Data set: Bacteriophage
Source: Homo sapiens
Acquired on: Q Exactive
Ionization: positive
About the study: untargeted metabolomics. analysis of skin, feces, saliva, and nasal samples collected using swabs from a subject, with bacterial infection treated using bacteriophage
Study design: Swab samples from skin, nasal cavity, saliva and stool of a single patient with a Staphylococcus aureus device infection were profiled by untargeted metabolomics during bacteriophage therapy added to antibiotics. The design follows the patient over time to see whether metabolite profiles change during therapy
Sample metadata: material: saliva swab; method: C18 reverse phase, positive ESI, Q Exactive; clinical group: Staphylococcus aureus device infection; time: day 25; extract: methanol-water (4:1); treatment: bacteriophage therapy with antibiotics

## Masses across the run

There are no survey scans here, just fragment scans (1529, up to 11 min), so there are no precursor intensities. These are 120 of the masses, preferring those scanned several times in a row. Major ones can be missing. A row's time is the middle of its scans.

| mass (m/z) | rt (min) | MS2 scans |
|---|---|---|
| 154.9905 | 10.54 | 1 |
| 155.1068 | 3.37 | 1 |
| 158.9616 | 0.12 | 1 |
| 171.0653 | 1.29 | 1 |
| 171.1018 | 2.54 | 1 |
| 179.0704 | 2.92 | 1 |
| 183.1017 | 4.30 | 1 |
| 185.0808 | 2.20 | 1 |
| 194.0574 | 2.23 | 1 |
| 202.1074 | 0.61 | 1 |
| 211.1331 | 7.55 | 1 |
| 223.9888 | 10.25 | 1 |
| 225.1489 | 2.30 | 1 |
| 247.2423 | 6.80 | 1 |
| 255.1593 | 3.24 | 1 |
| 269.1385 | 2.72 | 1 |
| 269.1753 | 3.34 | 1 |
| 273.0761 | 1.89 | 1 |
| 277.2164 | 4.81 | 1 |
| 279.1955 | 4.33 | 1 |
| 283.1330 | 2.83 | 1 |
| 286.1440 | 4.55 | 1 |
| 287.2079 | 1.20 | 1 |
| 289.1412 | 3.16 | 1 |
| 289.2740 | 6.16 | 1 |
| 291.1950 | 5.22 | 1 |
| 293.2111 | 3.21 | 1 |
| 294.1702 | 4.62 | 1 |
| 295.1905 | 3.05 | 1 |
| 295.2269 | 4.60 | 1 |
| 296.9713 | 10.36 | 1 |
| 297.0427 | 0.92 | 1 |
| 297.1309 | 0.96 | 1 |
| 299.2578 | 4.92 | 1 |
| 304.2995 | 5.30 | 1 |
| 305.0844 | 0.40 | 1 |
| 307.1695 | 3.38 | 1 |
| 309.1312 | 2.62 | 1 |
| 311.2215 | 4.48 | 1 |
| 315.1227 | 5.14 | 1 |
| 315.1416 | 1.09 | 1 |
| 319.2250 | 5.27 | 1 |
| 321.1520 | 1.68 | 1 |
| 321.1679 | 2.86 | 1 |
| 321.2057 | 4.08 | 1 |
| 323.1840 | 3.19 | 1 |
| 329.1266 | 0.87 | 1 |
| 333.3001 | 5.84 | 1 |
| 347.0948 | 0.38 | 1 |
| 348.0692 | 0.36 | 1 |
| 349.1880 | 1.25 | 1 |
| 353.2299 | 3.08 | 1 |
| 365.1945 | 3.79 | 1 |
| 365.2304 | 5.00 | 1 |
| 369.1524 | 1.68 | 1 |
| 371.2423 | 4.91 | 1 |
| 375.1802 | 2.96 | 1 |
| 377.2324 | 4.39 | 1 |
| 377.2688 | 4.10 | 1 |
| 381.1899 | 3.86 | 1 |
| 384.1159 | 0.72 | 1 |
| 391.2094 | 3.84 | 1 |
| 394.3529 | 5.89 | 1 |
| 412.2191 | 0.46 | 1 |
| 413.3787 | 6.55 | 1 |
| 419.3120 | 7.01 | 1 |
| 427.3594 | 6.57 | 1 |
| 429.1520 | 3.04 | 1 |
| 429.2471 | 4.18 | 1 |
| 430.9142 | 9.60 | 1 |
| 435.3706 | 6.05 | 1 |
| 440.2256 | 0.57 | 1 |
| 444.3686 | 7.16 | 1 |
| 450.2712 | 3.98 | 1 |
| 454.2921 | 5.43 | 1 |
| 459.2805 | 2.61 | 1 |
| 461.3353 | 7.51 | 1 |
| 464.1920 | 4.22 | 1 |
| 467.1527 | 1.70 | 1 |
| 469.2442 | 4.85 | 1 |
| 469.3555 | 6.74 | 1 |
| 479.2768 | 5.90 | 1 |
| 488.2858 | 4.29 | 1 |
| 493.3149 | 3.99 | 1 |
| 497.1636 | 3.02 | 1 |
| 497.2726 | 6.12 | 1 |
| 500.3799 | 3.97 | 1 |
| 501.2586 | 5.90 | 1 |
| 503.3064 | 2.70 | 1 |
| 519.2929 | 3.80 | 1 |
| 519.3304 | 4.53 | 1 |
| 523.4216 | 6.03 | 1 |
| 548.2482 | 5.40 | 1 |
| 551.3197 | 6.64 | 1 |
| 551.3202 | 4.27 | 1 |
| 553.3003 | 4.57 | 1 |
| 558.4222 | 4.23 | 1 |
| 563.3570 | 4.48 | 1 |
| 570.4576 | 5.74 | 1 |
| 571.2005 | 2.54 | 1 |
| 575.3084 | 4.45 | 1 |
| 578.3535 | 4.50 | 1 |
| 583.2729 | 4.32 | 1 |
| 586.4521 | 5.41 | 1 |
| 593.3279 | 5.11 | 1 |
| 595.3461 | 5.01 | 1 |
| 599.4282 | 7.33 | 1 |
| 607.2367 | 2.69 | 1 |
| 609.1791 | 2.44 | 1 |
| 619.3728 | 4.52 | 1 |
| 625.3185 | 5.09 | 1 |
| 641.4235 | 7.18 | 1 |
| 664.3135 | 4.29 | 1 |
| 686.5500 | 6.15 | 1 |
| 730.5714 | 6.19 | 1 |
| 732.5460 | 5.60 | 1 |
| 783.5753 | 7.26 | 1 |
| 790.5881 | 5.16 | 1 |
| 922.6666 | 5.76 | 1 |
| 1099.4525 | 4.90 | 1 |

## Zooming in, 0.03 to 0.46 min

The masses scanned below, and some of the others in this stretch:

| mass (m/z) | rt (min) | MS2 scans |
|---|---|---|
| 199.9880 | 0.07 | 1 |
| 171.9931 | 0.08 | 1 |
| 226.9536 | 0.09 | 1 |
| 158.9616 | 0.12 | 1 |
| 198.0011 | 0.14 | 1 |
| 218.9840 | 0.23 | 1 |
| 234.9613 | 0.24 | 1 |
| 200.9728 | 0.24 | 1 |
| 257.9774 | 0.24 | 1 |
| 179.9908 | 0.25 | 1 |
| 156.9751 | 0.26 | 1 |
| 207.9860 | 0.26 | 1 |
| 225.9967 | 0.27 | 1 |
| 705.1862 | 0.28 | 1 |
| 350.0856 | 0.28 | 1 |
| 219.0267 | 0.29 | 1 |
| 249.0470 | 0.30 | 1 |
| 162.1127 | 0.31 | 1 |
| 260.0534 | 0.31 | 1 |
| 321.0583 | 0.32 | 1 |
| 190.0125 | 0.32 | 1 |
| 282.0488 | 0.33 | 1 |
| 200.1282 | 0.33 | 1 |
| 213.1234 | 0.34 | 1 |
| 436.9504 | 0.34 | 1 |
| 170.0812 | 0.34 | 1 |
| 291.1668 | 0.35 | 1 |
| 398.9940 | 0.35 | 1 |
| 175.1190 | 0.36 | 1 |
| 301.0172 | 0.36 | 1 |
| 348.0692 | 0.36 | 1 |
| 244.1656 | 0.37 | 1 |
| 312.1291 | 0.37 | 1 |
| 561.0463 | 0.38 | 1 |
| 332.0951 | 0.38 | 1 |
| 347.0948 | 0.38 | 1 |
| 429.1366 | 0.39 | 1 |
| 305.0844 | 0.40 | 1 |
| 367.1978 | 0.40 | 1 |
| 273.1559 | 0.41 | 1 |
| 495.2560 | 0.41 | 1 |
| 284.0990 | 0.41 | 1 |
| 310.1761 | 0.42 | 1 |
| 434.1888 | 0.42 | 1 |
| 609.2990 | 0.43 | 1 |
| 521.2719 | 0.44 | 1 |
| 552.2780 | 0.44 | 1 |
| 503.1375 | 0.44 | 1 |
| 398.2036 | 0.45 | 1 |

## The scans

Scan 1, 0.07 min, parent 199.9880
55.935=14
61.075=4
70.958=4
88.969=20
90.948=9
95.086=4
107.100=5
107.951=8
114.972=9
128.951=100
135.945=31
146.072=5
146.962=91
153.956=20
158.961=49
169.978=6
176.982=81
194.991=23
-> Reads as inorganic or metal-containing ion. Confidence 0.80.

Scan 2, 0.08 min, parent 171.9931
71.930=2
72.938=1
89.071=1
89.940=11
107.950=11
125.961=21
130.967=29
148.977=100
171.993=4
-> Reads as inorganic or metal-containing ion. Confidence 0.80.

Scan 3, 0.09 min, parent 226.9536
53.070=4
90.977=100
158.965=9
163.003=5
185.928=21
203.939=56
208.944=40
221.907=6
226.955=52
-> Reads as salt cluster ion. Confidence 0.80.

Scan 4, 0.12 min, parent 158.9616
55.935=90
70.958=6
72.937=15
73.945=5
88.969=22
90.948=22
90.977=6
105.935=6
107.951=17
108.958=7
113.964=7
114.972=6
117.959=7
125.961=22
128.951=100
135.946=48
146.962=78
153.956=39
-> Reads as salt cluster ion. Confidence 0.80.

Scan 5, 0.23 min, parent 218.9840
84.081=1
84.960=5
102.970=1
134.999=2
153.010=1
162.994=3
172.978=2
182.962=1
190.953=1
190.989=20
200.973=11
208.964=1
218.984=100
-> Reads as inorganic or metal-containing ion. A better scan would help confirm this. Confidence 0.78.

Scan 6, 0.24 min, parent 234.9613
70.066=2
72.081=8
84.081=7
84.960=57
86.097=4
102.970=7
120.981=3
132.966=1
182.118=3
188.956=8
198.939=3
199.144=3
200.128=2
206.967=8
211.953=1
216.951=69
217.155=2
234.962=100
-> Reads as inorganic or metal-containing ion. Confidence 0.80.

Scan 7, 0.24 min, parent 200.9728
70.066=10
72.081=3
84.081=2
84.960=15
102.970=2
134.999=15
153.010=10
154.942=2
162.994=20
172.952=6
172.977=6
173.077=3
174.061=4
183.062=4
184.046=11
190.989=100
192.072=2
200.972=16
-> Probably not a sample metabolite as such: calcium adduct ion, CaC8H3NO3+. Confidence 0.93.

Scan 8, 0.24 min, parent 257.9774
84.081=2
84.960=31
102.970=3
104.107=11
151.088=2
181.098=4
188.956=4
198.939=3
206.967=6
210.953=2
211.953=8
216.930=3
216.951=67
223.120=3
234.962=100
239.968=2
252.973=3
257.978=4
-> Reads as inorganic or metal-containing ion. Confidence 0.80.

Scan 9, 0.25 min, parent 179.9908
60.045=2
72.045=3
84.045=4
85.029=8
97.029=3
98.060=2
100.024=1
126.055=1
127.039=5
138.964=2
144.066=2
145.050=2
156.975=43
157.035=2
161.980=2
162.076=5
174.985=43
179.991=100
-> Reads as inorganic or metal-containing ion. A better scan would help confirm this. Confidence 0.78.

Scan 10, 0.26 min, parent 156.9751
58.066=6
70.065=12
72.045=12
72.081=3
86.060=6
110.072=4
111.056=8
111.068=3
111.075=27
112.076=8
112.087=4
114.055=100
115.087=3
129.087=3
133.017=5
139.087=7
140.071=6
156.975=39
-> No confident match or formula.

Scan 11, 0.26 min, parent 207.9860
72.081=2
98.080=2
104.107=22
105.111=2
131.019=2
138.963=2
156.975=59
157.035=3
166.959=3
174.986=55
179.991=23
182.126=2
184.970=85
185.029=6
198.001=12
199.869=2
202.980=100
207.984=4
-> Reads as inorganic or metal-containing ion. Confidence 0.80.

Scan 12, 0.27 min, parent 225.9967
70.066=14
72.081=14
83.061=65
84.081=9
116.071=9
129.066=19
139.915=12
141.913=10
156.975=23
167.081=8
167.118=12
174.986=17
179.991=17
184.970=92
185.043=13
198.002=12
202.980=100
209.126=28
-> Losses from the precursor: CO to 198.002, CH2O2 to 179.991.

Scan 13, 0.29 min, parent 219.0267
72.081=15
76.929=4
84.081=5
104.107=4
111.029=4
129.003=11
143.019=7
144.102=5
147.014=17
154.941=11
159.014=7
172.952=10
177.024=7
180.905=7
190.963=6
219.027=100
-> Unassigned.

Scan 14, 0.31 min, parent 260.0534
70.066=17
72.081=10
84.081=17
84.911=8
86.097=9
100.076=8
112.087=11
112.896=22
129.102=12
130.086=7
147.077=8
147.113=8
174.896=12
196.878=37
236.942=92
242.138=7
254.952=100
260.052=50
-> Best ion formula, uncertain: C11H11NNaO5+. Another ion of the same compound would help confirm this. Some main peaks are unassigned, so the spectrum may be mixed.

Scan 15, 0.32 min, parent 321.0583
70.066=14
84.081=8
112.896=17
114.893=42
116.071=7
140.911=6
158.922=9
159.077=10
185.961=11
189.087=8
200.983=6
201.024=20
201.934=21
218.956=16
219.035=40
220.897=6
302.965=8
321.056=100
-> Reads as inorganic or metal-containing ion. A better scan would help confirm this. Confidence 0.76.

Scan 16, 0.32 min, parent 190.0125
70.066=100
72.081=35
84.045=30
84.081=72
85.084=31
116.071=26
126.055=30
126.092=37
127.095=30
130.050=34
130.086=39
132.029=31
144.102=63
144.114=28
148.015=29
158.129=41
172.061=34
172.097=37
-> No confident match or formula.

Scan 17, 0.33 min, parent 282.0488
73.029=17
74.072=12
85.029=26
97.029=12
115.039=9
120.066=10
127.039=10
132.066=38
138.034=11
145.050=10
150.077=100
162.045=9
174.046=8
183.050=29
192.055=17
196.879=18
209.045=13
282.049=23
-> Low-mass fragments fit 150.077 C6H8N5+, 132.066 C5H10NO3+, 97.029 C5H5O2+, 85.029 C4H5O2+, 73.029 C3H5O2+.

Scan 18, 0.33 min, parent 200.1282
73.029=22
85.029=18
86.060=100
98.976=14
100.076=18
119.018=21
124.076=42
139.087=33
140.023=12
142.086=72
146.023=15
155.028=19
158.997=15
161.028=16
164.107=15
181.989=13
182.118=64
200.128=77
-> Composition C10H18NO3+; not identified further. Confidence 0.99.

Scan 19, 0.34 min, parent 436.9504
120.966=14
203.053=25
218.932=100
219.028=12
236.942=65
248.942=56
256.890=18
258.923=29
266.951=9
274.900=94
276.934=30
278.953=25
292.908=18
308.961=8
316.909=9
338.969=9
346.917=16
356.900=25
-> Reads as inorganic or metal-containing ion. Confidence 0.80.

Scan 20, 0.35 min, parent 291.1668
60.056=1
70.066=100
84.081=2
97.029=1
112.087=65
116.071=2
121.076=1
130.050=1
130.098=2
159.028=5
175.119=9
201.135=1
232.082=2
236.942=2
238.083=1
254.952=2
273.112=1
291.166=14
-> Best ion formula, uncertain: C11H23N4O5+. Another ion of the same compound would help confirm this. Confidence 0.79.

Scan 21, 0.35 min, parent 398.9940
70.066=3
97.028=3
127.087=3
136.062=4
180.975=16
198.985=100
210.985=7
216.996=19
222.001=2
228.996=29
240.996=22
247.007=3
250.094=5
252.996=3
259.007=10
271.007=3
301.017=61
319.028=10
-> Candidate ion formulas, none certain: C9H13NaO14P+, score 0.46. Losses from the precursor: H3PO4 to 301.017.

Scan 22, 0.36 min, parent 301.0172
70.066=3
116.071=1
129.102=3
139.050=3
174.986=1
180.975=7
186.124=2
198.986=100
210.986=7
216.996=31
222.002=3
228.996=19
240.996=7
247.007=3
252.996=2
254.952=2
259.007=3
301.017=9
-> Reads as inorganic or metal-containing ion. A better scan would help confirm this. Confidence 0.55.

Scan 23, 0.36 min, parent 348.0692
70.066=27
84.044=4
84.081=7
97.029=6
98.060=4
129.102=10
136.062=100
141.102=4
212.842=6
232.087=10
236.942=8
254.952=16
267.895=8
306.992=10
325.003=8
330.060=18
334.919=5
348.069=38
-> Candidate ion formulas, none certain: C10H15N5O7P+, score 0.13. Losses from the precursor: H2O to 330.060. Low-mass fragments fit 136.062 C5H6N5+, 129.102 C6H13N2O+, 97.029 C5H5O2+, 84.081 C5H10N+, 70.066 C4H8N+. Possible markers: 136.062 (protonated adenine), 70.066 (proline immonium).

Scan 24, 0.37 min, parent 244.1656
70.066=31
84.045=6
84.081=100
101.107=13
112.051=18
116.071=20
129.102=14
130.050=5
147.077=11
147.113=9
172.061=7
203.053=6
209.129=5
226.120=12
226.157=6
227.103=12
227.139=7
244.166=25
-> Tentatively Lysylproline, NCCCCC(N)C(=O)N1CCCC1C(=O)O or a related isomer (C11H21N3O3, [M+H]+). Confidence 0.66.

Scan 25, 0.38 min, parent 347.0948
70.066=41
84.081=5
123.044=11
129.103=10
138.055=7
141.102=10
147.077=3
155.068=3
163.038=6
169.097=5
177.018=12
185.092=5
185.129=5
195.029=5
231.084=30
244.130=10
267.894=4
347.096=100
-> Candidate ion formulas, none certain: C10H15N6O8+, score 0.12. Low-mass fragments fit 141.102 C7H13N2O+, 138.055 C7H8NO2+, 129.103 C6H13N2O+, 123.044 C7H7O2+, 70.066 C4H8N+. Possible markers: 70.066 (proline immonium).

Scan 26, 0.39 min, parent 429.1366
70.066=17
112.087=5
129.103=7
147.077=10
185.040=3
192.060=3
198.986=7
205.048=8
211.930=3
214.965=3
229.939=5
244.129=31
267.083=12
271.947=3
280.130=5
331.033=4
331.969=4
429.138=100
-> Candidate ion formulas, none certain: C15H21N6O9+, score 0.18. Losses from the precursor: C6H10O5 to 267.083. Low-mass fragments fit 147.077 C5H11N2O3+, 129.103 C6H13N2O+, 112.087 C5H10N3+, 70.066 C4H8N+. Possible markers: 70.066 (proline immonium).

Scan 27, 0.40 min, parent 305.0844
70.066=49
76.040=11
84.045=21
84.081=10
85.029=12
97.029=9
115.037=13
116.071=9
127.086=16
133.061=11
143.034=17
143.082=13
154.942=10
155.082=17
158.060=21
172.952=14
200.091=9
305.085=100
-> Low-mass fragments fit 155.082 C7H11N2O2+, 143.082 C6H11N2O2+, 85.029 C4H5O2+, 84.045 C4H6NO+, 70.066 C4H8N+. Possible markers: 84.045 (glutamate or glutamine fragment), 70.066 (proline immonium).

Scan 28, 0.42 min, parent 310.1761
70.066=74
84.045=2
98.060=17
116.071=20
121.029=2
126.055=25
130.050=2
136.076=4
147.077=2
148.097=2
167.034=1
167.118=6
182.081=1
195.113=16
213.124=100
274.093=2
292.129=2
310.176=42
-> Likely Pro-Pro-Pro, O=C(O)C1CCCN1C(=O)C1CCCN1C(=O)C1CCCN1 or a close isomer (C15H23N3O4, [M+H]+). Confidence 0.79.

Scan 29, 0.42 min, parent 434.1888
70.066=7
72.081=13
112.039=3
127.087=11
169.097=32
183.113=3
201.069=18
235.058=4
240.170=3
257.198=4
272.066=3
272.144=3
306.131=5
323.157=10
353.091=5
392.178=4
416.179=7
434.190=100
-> C17H32N5O4S2+; most likely C17H31N5O4S2 as [M+H]+. No structure assigned. Confidence 0.87. Likely class: Carboxylic acids and derivatives.

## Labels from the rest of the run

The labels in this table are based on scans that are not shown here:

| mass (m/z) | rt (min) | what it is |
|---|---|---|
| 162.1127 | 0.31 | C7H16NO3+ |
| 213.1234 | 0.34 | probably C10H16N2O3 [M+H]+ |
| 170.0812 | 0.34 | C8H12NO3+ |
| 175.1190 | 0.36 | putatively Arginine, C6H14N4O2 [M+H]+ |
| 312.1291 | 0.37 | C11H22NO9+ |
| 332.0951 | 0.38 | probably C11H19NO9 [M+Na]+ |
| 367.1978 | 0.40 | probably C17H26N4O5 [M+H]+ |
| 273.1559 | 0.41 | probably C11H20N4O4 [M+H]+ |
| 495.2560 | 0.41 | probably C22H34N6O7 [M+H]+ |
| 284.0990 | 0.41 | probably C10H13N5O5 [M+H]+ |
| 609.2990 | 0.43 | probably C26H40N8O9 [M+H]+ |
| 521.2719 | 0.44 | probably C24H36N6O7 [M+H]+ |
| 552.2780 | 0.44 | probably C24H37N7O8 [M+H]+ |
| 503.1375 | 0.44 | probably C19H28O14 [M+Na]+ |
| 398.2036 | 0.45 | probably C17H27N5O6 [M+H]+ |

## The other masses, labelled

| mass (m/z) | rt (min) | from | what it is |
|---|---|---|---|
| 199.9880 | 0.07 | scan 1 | probably an inorganic or metal-containing ion |
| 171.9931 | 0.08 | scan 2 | probably an inorganic or metal-containing ion |
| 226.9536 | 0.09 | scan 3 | probably a salt cluster ion |
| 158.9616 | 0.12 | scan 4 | probably a salt cluster ion |
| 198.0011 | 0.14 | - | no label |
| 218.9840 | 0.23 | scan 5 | probably an inorganic or metal-containing ion |
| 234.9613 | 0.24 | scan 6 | probably an inorganic or metal-containing ion |
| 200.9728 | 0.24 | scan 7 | probably a calcium adduct ion |
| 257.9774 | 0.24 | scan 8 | probably an inorganic or metal-containing ion |
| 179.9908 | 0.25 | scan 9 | probably an inorganic or metal-containing ion |
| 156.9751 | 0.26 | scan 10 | no label |
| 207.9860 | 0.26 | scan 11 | probably an inorganic or metal-containing ion |
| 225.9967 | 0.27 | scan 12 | no label |
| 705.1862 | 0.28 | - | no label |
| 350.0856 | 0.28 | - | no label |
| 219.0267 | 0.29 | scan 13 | no label |
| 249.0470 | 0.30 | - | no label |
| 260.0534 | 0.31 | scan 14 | tentatively C11H11NNaO5+ (the spectrum may be mixed) |
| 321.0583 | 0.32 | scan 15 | probably an inorganic or metal-containing ion |
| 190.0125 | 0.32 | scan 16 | no label |
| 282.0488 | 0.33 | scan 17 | no label |
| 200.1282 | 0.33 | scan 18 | C10H18NO3+ |
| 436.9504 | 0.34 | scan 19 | probably an inorganic or metal-containing ion |
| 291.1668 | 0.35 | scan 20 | tentatively C11H23N4O5+ |
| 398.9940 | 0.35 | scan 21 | no label |
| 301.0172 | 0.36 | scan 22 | probably an inorganic or metal-containing ion |
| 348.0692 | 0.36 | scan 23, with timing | probably [M+K]+ of the molecule that gives 332.0951 (C11H19NO9) |
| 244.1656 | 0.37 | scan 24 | tentatively Lysylproline or an isomer, C11H21N3O3 [M+H]+ |
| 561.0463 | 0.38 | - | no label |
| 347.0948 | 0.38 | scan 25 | no label |
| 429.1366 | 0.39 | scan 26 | no label |
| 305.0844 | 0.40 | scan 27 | no label |
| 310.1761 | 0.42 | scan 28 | likely Pro-Pro-Pro or an isomer, C15H23N3O4 [M+H]+ |
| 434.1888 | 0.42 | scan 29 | probably C17H31N5O4S2 [M+H]+ |

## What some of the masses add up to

- At 0.38 min, 2 masses probably come from one molecule, C11H19NO9: 332.0951 [M+Na]+ and 348.0692 [M+K]+.